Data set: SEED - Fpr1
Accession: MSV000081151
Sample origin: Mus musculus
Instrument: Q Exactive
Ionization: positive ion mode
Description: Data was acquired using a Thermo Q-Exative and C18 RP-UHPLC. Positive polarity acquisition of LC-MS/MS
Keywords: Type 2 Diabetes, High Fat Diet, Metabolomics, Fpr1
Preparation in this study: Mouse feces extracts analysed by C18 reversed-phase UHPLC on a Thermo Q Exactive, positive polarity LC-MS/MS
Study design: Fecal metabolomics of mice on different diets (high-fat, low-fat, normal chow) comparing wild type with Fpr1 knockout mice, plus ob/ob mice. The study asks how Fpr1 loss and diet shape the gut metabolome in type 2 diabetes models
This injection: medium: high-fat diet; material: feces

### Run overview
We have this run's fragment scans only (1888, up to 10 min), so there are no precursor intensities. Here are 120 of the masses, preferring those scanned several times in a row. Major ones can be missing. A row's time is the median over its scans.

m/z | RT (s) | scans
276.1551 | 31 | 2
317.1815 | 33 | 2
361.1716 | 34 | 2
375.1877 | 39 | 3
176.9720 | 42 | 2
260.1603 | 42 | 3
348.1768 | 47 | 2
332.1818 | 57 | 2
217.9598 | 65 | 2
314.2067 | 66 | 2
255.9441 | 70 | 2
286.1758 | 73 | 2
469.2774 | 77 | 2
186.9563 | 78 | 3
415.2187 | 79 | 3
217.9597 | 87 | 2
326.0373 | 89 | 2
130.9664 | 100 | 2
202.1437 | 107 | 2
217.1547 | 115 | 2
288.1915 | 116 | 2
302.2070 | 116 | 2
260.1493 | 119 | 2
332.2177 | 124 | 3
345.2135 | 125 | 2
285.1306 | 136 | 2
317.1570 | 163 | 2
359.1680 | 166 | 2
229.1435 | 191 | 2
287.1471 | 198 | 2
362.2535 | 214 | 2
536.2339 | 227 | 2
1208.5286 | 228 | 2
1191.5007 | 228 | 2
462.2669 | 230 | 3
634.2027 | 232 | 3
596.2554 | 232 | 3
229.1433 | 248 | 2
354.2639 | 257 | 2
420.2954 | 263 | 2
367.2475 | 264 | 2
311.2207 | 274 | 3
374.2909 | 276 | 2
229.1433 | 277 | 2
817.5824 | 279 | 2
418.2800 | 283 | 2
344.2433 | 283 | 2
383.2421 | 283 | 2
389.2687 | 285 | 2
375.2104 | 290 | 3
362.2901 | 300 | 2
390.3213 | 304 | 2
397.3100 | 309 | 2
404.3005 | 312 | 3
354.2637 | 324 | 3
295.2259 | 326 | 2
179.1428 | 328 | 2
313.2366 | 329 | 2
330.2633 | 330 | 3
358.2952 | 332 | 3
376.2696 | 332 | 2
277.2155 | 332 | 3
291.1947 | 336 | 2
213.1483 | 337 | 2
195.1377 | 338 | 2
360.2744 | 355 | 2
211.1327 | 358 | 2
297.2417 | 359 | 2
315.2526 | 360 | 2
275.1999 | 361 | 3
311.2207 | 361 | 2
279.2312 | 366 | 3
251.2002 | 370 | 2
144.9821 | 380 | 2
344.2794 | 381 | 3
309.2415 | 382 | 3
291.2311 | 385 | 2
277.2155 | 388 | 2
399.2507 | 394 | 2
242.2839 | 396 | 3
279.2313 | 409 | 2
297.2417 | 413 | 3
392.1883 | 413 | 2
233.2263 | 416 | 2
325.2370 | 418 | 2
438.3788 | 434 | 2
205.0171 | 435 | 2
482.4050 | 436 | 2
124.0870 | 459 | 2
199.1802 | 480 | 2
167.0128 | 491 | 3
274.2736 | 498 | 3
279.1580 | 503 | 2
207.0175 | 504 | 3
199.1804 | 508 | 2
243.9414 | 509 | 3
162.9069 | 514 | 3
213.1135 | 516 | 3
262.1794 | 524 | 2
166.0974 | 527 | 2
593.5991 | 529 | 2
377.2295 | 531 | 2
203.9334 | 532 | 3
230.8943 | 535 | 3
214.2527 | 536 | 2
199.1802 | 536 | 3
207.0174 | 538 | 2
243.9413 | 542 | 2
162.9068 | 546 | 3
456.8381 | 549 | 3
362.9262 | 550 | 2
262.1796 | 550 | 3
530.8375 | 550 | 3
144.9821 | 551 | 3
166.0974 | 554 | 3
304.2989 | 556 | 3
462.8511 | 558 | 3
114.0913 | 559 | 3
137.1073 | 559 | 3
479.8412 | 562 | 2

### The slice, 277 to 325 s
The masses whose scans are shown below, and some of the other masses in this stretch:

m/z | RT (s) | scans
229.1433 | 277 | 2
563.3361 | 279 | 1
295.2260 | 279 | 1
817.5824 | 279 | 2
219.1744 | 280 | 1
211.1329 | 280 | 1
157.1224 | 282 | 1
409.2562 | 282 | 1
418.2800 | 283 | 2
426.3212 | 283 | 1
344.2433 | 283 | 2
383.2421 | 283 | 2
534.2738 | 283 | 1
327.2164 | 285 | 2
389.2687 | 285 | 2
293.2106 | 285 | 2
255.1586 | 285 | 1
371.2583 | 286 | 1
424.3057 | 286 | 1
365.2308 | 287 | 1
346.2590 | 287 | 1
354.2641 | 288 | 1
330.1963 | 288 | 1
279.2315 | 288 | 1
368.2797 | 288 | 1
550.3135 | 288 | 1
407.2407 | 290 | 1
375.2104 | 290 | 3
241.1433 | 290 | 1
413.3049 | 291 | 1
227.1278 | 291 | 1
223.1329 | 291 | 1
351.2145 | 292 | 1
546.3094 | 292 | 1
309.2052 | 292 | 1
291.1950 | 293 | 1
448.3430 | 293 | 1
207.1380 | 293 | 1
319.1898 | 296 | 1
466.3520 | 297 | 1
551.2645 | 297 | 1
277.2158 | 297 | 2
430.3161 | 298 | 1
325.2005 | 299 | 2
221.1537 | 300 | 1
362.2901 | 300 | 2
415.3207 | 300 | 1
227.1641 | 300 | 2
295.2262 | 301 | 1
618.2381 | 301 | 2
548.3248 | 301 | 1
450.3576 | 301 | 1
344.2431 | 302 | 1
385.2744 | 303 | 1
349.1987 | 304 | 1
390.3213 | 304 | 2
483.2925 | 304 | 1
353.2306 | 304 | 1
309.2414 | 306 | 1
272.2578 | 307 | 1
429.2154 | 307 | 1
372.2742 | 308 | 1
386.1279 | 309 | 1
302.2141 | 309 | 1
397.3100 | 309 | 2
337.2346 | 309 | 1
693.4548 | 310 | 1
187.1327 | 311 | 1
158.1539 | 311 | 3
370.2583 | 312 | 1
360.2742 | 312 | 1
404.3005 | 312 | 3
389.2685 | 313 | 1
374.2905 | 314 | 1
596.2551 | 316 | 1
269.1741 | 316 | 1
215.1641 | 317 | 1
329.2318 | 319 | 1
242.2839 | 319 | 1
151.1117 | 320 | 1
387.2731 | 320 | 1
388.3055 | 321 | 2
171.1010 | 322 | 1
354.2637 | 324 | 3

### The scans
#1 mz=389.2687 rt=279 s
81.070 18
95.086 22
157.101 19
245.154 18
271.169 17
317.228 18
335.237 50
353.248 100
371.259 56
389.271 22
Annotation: Composition C24H37O4+; not identified further.
Fragment ions:
389.271 C24H37O4+ (precursor)
371.259 C24H35O3+ (H2O lost)
353.248 C24H33O2+ (2 H2O lost)
335.237 C24H31O+ (3 H2O lost)
317.228 C24H29+
271.169 C18H23O2+
245.154 C16H21O2+
157.101 C12H13+
95.086 C7H11+
81.070 C6H9+

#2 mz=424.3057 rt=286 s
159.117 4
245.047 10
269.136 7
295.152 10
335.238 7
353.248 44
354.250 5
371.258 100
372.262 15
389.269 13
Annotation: [M+NH4]+ of C24H38O5; probably 3-Dehydrocholic acid, CC(CCC(=O)O)C1CCC2C3C(O)CC4CC(=O)CCC4(C)C3CC(O)C12C or a near isomer.
Chance of each structure for C24H38O5 [M+NH4]+:
25% 3-Dehydrocholic acid, CC(CCC(=O)O)C1CCC2C3C(O)CC4CC(=O)CCC4(C)C3CC(O)C12C
6% 6alpha,7alpha-Dihydroxy-3-oxo-5beta-cholan-24-oic Acid, CC(CCC(=O)O)C1CCC2C3C(O)C(O)C4CC(=O)CCC4(C)C3CCC12C
5% 6beta,12alpha-Dihydroxy-3-oxo-5beta-cholan-24-oic Acid, CC(CCC(=O)O)C1CCC2C3CC(O)C4CC(=O)CCC4(C)C3CC(O)C12C
5% CC(CCC(=O)O)C1CCC2C3CCC4CC(O)CC(=O)C4(C)C3CC(O)C12C
59% none of these
Fragment ions:
389.269 C24H37O4+ (H2O + NH3 lost)
371.258 C24H35O3+ (2 H2O + NH3 lost)
353.248 C24H33O2+
335.238 C24H31O+
159.117 C12H15+

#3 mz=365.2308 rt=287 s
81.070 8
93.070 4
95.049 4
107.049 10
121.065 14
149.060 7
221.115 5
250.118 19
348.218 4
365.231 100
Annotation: Best ion formula, uncertain: C21H33O5+. This ion alone may not settle the call.
Fragment ions:
365.231 C21H33O5+ (precursor)
149.060 C9H9O2+
121.065 C8H9O+
107.049 C7H7O+
95.049 C6H7O+
93.070 C7H9+
81.070 C6H9+

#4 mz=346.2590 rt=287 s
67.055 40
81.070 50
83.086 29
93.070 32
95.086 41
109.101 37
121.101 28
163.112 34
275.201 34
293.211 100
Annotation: Ion C18H36NO5+, likely [M+NH4]+ of C18H32O5; structure open.
Fragment ions:
293.211 C18H29O3+ (2 H2O + NH3 lost)
275.201 C18H27O2+
163.112 C11H15O+
121.101 C9H13+
109.101 C8H13+
95.086 C7H11+
93.070 C7H9+
83.086 C6H11+
81.070 C6H9+
67.055 C5H7+

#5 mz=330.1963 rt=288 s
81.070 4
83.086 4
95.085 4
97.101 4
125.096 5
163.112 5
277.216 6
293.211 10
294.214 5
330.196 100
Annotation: Fragments with one fitting formula: 163.112 C11H15O+, 125.096 C8H13O+, 97.101 C7H13+, 95.085 C7H11+, 83.086 C6H11+, 81.070 C6H9+.

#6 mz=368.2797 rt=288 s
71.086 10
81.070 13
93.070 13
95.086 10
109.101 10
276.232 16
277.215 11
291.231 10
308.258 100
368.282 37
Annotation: Composition C21H38NO4+; not identified further.
Fragment ions:
368.282 C21H38NO4+ (precursor)
308.258 C19H34NO2+ (C2H4O2 lost)
291.231 C19H31O2+ (C2H7NO2 lost)
277.215 C18H29O2+ (C3H9NO2 lost)
276.232 C18H30NO+ (C3H8O3 lost)
109.101 C8H13+
95.086 C7H11+
93.070 C7H9+
81.070 C6H9+
71.086 C5H11+

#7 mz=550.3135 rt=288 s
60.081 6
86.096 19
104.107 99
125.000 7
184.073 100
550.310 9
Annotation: Composition C26H49NO9P+; not identified further.
Fragment ions:
550.310 C26H49NO9P+ (precursor)
184.073 C5H15NO4P+
125.000 C2H6O4P+
104.107 C5H14NO+
86.096 C5H12N+
60.081 C3H10N+

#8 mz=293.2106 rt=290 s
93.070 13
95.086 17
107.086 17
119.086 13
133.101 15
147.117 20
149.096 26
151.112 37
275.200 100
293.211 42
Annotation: Composition C18H29O3+; not identified further.
Fragment ions:
293.211 C18H29O3+ (precursor)
275.200 C18H27O2+ (H2O lost)
151.112 C10H15O+
149.096 C10H13O+
147.117 C11H15+
133.101 C10H13+
119.086 C9H11+
107.086 C8H11+
95.086 C7H11+
93.070 C7H9+

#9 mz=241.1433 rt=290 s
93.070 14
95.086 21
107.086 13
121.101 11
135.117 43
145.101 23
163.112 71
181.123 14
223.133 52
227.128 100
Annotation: Composition C13H21O4+; not identified further.
Fragment ions:
227.128 C12H19O4+ (CH2 lost)
223.133 C13H19O3+ (H2O lost)
181.123 C11H17O2+ (C2H4O2 lost)
163.112 C11H15O+ (C2H6O3 lost)
145.101 C11H13+
135.117 C10H15+
121.101 C9H13+
107.086 C8H11+
95.086 C7H11+
93.070 C7H9+

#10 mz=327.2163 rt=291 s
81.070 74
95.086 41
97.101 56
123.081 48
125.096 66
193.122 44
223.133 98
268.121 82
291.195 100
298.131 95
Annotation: Composition C18H31O5+; not identified further. This ion alone may not settle the call.
Fragment ions:
291.195 C18H27O3+ (2 H2O lost)
223.133 C13H19O3+
193.122 C12H17O2+
125.096 C8H13O+
123.081 C8H11O+
97.101 C7H13+
95.086 C7H11+
81.070 C6H9+

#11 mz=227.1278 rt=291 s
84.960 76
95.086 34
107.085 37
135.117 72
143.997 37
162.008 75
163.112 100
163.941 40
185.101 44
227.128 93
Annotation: Best ion formula, uncertain: C12H19O4+.
Fragment ions:
227.128 C12H19O4+ (precursor)
163.112 C11H15O+ (CH2O2 + H2O lost)
135.117 C10H15+ (C2H4O4 lost)
107.085 C8H11+
95.086 C7H11+

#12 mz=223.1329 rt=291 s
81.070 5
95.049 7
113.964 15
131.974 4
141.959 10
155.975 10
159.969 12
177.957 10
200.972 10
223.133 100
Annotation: Composition C13H19O3+; not identified further. This ion alone may not settle the call.

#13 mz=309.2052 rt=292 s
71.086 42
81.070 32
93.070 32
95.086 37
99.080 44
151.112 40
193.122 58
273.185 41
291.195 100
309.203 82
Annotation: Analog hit: FA 18:2;O3 | [M+H-2H2O]+ | delta +15.9949 | +O. That gives C18H29O4+. The formula is firmer than the structure.
Fragment ions:
309.203 C18H29O4+ (precursor)
291.195 C18H27O3+ (H2O lost)
273.185 C18H25O2+ (2 H2O lost)
151.112 C10H15O+
99.080 C6H11O+
95.086 C7H11+
93.070 C7H9+
81.070 C6H9+

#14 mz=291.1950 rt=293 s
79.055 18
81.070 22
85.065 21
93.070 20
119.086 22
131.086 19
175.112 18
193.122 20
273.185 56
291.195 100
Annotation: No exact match. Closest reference: Prostaglandin A1, CCCCCC(O)C=CC1C=CC(=O)C1CCCCCCC(=O)O ([M+H-H2O]+ 319.2268), shifted by -28.0313 (-C2H4). Ion formula C18H27O3+. The formula is firmer than the structure.
Fragment ions:
291.195 C18H27O3+ (precursor)
273.185 C18H25O2+ (H2O lost)
175.112 C12H15O+
131.086 C10H11+
119.086 C9H11+
93.070 C7H9+
81.070 C6H9+
79.055 C6H7+

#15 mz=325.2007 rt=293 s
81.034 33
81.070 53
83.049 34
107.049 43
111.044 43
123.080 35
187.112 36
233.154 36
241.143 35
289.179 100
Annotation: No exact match. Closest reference: FA 18:2;O3 ([M+H-H2O]+ 311.2217), shifted by +13.9793 (+O -H2). Ion formula C18H29O5+. The link is tentative.
Fragment ions:
289.179 C18H25O3+ (2 H2O lost)
123.080 C8H11O+
111.044 C6H7O2+
107.049 C7H7O+
83.049 C5H7O+
81.070 C6H9+
81.034 C5H5O+

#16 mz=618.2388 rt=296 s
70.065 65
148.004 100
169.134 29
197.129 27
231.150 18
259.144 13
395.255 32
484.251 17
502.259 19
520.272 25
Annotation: Ion C26H45NNaO10S2+, likely [M+Na]+ of C26H45NO10S2; structure open. Class: Steroids and steroid derivatives.
Chance of each structure for C26H45NO10S2 [M+Na]+:
13% 3-Sulfocholyltaurine, CC(CCC(=O)NCCS(=O)(=O)O)C1CCC2C3C(O)CC4CC(OS(=O)(=O)O)CCC4(C)C3CC(O)C12C
4% CC(CCC(=O)NCCS(=O)(=O)O)C1CCC2C3C(OS(=O)(=O)O)CC4CC(O)CCC4(C)C3CC(O)C12C
83% none of these
Fragment ions:
520.272 C26H43NNaO6S+ (H2O4S lost)
148.004 C2H7NNaO3S+
70.065 C4H8N+

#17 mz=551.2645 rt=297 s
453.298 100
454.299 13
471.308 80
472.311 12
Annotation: Ion C27H44NaO8S+, likely [M+Na]+ of C27H44O8S; structure open. Class: Steroids and steroid derivatives.
Fragment ions:
471.308 C27H44NaO5+ (SO3 lost)
453.298 C27H42NaO4+ (H2O4S lost)

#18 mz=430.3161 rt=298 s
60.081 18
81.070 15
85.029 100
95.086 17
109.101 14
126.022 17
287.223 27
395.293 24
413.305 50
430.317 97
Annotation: Fragments are those of a acylcarnitine. Mass fits CAR 16:1;O2, C23H43NO6, as [M+H]+.
Fragment ions:
430.317 C23H44NO6+ (precursor)
287.223 C16H31O4+
109.101 C8H13+
95.086 C7H11+
85.029 C4H5O2+
81.070 C6H9+
60.081 C3H10N+

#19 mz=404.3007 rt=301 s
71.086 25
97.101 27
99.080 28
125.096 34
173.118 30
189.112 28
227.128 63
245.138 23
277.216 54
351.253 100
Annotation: Ion C21H42NO6+, likely [M+NH4]+ of C21H38O6; structure open.
Fragment ions:
351.253 C21H35O4+ (2 H2O + NH3 lost)
277.216 C18H29O2+
245.138 C12H21O5+
189.112 C9H17O4+
173.118 C9H17O3+
125.096 C8H13O+
99.080 C6H11O+
97.101 C7H13+
71.086 C5H11+

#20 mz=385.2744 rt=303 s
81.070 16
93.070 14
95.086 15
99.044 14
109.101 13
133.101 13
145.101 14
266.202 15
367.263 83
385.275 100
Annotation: Composition C25H37O3+; not identified further.
Fragment ions:
385.275 C25H37O3+ (precursor)
367.263 C25H35O2+ (H2O lost)
266.202 C20H26+•
145.101 C11H13+
133.101 C10H13+
109.101 C8H13+
99.044 C5H7O2+
95.086 C7H11+
93.070 C7H9+
81.070 C6H9+

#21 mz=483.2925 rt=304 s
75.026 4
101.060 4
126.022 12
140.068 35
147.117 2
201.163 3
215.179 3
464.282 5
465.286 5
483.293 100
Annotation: Best ion formula, uncertain: C24H44NaO8+. This ion alone may not settle the call.

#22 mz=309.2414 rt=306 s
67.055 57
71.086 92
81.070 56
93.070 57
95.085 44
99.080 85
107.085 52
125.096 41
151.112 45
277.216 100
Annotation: Composition C19H33O3+; not identified further.
Fragment ions:
277.216 C18H29O2+ (CH4O lost)
151.112 C10H15O+
125.096 C8H13O+
107.085 C8H11+
99.080 C6H11O+
95.085 C7H11+
93.070 C7H9+
81.070 C6H9+
71.086 C5H11+
67.055 C5H7+

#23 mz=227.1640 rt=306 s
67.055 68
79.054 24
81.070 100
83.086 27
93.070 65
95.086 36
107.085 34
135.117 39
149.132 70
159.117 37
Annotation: Ion C13H23O3+, likely [M+H]+ of C13H22O3; structure open.
Fragment ions:
159.117 C12H15+
149.132 C11H17+ (C2H6O3 lost)
135.117 C10H15+ (C3H8O3 lost)
107.085 C8H11+
95.086 C7H11+
93.070 C7H9+
83.086 C6H11+
81.070 C6H9+
79.054 C6H7+
67.055 C5H7+

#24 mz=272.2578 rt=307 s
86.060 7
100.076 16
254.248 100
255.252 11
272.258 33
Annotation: Ion C16H34NO2+, likely [M+H]+ of C16H33NO2; structure open.
Chance of each structure for C16H33NO2 [M+H]+:
11% CCCCCCCCCCCCN1CCOC(O)C1 (in silico)
89% none of these
Fragment ions:
272.258 C16H34NO2+ (precursor)
254.248 C16H32NO+ (H2O lost)
100.076 C5H10NO+
86.060 C4H8NO+

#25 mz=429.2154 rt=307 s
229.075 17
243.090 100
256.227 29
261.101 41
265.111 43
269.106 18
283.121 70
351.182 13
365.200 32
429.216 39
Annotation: Mass differences fit CH2O2 + H2O to 365.200. Tentative formulas, best first: C19H33N4O5S+, score 0.19.

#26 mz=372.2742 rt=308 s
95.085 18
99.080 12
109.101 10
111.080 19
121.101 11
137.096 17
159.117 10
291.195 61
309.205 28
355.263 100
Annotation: Best ion formula, uncertain: C20H38NO5+.
Fragment ions:
309.205 C18H29O4+
291.195 C18H27O3+
159.117 C12H15+
137.096 C9H13O+
121.101 C9H13+
111.080 C7H11O+
109.101 C8H13+
99.080 C6H11O+
95.085 C7H11+

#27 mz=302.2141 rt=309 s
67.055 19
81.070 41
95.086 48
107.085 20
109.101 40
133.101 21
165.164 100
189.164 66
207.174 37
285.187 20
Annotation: Best ion formula, uncertain: C16H32NO2S+.
Fragment ions:
285.187 C16H29O2S+ (NH3 lost)
207.174 C14H23O+
189.164 C14H21+
165.164 C12H21+
133.101 C10H13+
109.101 C8H13+
107.085 C8H11+
95.086 C7H11+
81.070 C6H9+
67.055 C5H7+

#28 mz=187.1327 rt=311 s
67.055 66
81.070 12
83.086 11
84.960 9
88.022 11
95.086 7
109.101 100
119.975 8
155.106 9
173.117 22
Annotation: Ion C10H19O3+, likely [M+H]+ of C10H18O3; structure open.
Chance of each structure for C10H18O3 [M+H]+:
17% Methyl 9-oxononanoate, COC(=O)CCCCCCCC=O
83% none of these
Fragment ions:
173.117 C9H17O3+ (CH2 lost)
155.106 C9H15O2+ (CH4O lost)
109.101 C8H13+ (C2H6O3 lost)
95.086 C7H11+ (C3H8O3 lost)
83.086 C6H11+
81.070 C6H9+
67.055 C5H7+

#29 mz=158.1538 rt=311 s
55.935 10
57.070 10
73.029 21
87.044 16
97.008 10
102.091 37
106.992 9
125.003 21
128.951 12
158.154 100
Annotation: Ion C9H20NO+, likely [M+H]+ of C9H19NO; structure open.

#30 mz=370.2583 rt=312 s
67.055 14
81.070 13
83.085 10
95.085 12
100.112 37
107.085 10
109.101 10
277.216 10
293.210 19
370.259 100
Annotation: Composition C20H36NO5+; not identified further.
Fragment ions:
370.259 C20H36NO5+ (precursor)
293.210 C18H29O3+ (C2H7NO2 lost)
277.216 C18H29O2+ (C2H7NO3 lost)
109.101 C8H13+
107.085 C8H11+
100.112 C6H14N+
95.085 C7H11+
83.085 C6H11+
81.070 C6H9+
67.055 C5H7+

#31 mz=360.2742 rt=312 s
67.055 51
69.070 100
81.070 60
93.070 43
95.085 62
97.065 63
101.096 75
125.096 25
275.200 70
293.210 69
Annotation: Ion C19H38NO5+, likely [M+NH4]+ of C19H34O5; structure open.
Fragment ions:
293.210 C18H29O3+
275.200 C18H27O2+
125.096 C8H13O+
101.096 C6H13O+
97.065 C6H9O+
95.085 C7H11+
93.070 C7H9+
81.070 C6H9+
69.070 C5H9+
67.055 C5H7+

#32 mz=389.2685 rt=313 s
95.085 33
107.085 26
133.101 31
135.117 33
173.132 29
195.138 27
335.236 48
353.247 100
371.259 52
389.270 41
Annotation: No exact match. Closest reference: ChenoDeoxyCholic acid, CC(CCC(=O)O)C1CCC2C3C(O)CC4CC(O)CCC4(C)C3CCC12C ([M+H-H2O]+ 375.2894), shifted by +13.9793 (+O -H2). That gives C24H37O4+. The link is tentative.
Fragment ions:
389.270 C24H37O4+ (precursor)
371.259 C24H35O3+ (H2O lost)
353.247 C24H33O2+ (2 H2O lost)
335.236 C24H31O+ (3 H2O lost)
195.138 C12H19O2+
173.132 C13H17+
135.117 C10H15+
133.101 C10H13+
107.085 C8H11+
95.085 C7H11+

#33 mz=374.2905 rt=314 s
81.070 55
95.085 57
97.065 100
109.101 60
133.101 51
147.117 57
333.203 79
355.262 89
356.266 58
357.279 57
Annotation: Best ion formula, uncertain: C20H40NO5+.
Fragment ions:
147.117 C11H15+
133.101 C10H13+
109.101 C8H13+
97.065 C6H9O+
95.085 C7H11+
81.070 C6H9+

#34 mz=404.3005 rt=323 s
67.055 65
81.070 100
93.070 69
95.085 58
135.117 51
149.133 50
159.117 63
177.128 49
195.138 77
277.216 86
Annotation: Ion C21H42NO6+, likely [M+NH4]+ of C21H38O6; structure open.
Fragment ions:
277.216 C18H29O2+
195.138 C12H19O2+
177.128 C12H17O+
159.117 C12H15+
149.133 C11H17+
135.117 C10H15+
95.085 C7H11+
93.070 C7H9+
81.070 C6H9+
67.055 C5H7+

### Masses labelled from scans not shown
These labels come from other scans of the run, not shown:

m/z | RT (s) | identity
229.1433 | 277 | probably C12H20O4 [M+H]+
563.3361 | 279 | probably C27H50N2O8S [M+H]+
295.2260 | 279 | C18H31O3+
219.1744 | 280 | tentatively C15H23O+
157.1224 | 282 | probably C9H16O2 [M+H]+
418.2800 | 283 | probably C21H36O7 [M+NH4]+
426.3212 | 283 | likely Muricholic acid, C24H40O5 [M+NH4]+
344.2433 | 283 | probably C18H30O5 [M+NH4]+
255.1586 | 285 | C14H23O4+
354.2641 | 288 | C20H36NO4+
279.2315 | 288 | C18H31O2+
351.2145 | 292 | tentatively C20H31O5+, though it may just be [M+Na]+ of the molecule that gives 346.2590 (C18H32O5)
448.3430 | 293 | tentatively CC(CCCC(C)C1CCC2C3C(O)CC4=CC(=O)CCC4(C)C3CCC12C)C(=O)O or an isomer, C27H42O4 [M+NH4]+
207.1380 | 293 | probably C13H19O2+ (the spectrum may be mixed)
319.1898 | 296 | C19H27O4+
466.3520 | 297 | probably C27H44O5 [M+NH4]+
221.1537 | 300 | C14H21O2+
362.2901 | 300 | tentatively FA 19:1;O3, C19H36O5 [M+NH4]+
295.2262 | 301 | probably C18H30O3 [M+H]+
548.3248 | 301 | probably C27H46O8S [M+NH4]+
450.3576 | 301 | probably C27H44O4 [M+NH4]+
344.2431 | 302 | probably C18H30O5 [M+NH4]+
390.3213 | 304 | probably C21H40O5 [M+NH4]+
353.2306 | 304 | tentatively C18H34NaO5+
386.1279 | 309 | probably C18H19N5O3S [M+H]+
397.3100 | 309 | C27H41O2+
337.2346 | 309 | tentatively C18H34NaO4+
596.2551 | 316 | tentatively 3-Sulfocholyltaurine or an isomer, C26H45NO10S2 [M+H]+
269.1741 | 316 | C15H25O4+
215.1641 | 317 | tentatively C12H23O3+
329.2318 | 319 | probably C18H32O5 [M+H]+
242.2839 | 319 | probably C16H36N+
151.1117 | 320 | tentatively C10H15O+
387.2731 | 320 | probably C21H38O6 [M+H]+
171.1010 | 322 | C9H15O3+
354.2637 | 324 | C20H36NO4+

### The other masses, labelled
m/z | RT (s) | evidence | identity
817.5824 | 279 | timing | probably [2M+H]+ of the molecule that gives 426.3212 (likely Muricholic acid)
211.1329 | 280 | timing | probably [M+H-H2O]+ of the molecule that gives 229.1433 (C12H20O4)
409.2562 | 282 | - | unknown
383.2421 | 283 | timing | probably [M+H-H2O]+ of the molecule that gives 418.2800 (C21H36O7)
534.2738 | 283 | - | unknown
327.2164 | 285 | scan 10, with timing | probably [M+H]+ of the molecule that gives 344.2433 (C18H30O5)
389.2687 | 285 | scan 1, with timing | probably [M+H-H2O]+ of the molecule that gives 424.3057 (likely 3-Dehydrocholic acid or an isomer)
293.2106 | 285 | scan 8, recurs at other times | C18H29O3+ (perhaps background, or a peak's tail)
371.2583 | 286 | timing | probably [M+H-2H2O]+ of the molecule that gives 424.3057 (likely 3-Dehydrocholic acid or an isomer)
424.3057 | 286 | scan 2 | likely 3-Dehydrocholic acid or an isomer, C24H38O5 [M+NH4]+
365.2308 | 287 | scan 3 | tentatively C21H33O5+
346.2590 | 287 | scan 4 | probably C18H32O5 [M+NH4]+
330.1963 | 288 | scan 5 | unknown
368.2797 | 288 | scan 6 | C21H38NO4+
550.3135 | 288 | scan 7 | C26H49NO9P+
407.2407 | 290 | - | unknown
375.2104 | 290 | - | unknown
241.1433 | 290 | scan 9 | C13H21O4+
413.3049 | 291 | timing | probably [M+H-H2O]+ of the molecule that gives 448.3430 (C27H42O4)
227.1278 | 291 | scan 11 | tentatively C12H19O4+
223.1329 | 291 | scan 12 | probably C13H19O3+
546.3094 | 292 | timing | probably [M+NH4]+ of the molecule that gives 551.2645 (C27H44O8S)
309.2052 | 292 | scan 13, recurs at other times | C18H29O4+ (perhaps background, or a peak's tail)
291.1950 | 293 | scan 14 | C18H27O3+
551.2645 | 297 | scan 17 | probably C27H44O8S [M+Na]+
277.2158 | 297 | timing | probably [M+H-H2O]+ of the molecule that gives 295.2262 (C18H30O3)
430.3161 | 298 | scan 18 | CAR 16:1;O2, C23H43NO6 [M+H]+
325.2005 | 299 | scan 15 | C18H29O5+
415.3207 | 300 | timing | probably [M+H-H2O]+ of the molecule that gives 450.3576 (C27H44O4)
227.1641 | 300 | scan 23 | probably C13H22O3 [M+H]+
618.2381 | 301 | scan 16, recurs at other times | probably C26H45NO10S2 [M+Na]+ (perhaps background, or a peak's tail)
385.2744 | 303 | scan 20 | C25H37O3+
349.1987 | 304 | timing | probably [M+Na]+ of the molecule that gives 344.2431 (C18H30O5)
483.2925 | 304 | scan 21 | tentatively C24H44NaO8+
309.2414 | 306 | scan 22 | C19H33O3+
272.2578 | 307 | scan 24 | probably C16H33NO2 [M+H]+
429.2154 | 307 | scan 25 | unknown
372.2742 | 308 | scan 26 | tentatively C20H38NO5+
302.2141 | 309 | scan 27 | tentatively C16H32NO2S+
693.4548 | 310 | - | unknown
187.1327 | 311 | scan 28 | probably C10H18O3 [M+H]+
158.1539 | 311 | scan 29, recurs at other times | probably C9H19NO [M+H]+ (perhaps background, or a peak's tail)
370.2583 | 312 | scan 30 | C20H36NO5+
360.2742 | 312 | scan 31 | probably C19H34O5 [M+NH4]+
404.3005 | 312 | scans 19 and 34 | probably C21H38O6 [M+NH4]+
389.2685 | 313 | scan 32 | C24H37O4+
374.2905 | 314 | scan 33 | tentatively C20H40NO5+
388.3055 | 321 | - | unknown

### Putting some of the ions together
- At 277 s, 2 masses probably come from one molecule, C12H20O4: 229.1433 [M+H]+ and 211.1329 [M+H-H2O]+.
- At 283 s, 2 masses probably come from one molecule, C21H36O7: 418.2800 [M+NH4]+ and 383.2421 [M+H-H2O]+.
- At 283 s, 2 masses probably come from one molecule, likely Muricholic acid (C24H40O5): 426.3212 [M+NH4]+ and 817.5824 [2M+H]+.
- At 283 s, 2 masses probably come from one molecule, C18H30O5: 344.2433 [M+NH4]+ and 327.2164 [M+H]+.
- At 286 s, 3 masses probably come from one molecule, likely 3-Dehydrocholic acid or an isomer (C24H38O5): 424.3057 [M+NH4]+, 389.2687 [M+H-H2O]+ and 371.2583 [M+H-2H2O]+.
- At 293 s, 2 masses probably come from one molecule, tentatively CC(CCCC(C)C1CCC2C3C(O)CC4=CC(=O)CCC4(C)C3CCC12C)C(=O)O or an isomer (C27H42O4): 448.3430 [M+NH4]+ and 413.3049 [M+H-H2O]+.
- At 297 s, 2 masses probably come from one molecule, C27H44O8S: 551.2645 [M+Na]+ and 546.3094 [M+NH4]+.
- At 301 s, 2 masses probably come from one molecule, C18H30O3: 295.2262 [M+H]+ and 277.2158 [M+H-H2O]+.
- At 301 s, 2 masses probably come from one molecule, C27H44O4: 450.3576 [M+NH4]+ and 415.3207 [M+H-H2O]+.
- At 302 s, 2 masses probably come from one molecule, C18H30O5: 344.2431 [M+NH4]+ and 349.1987 [M+Na]+.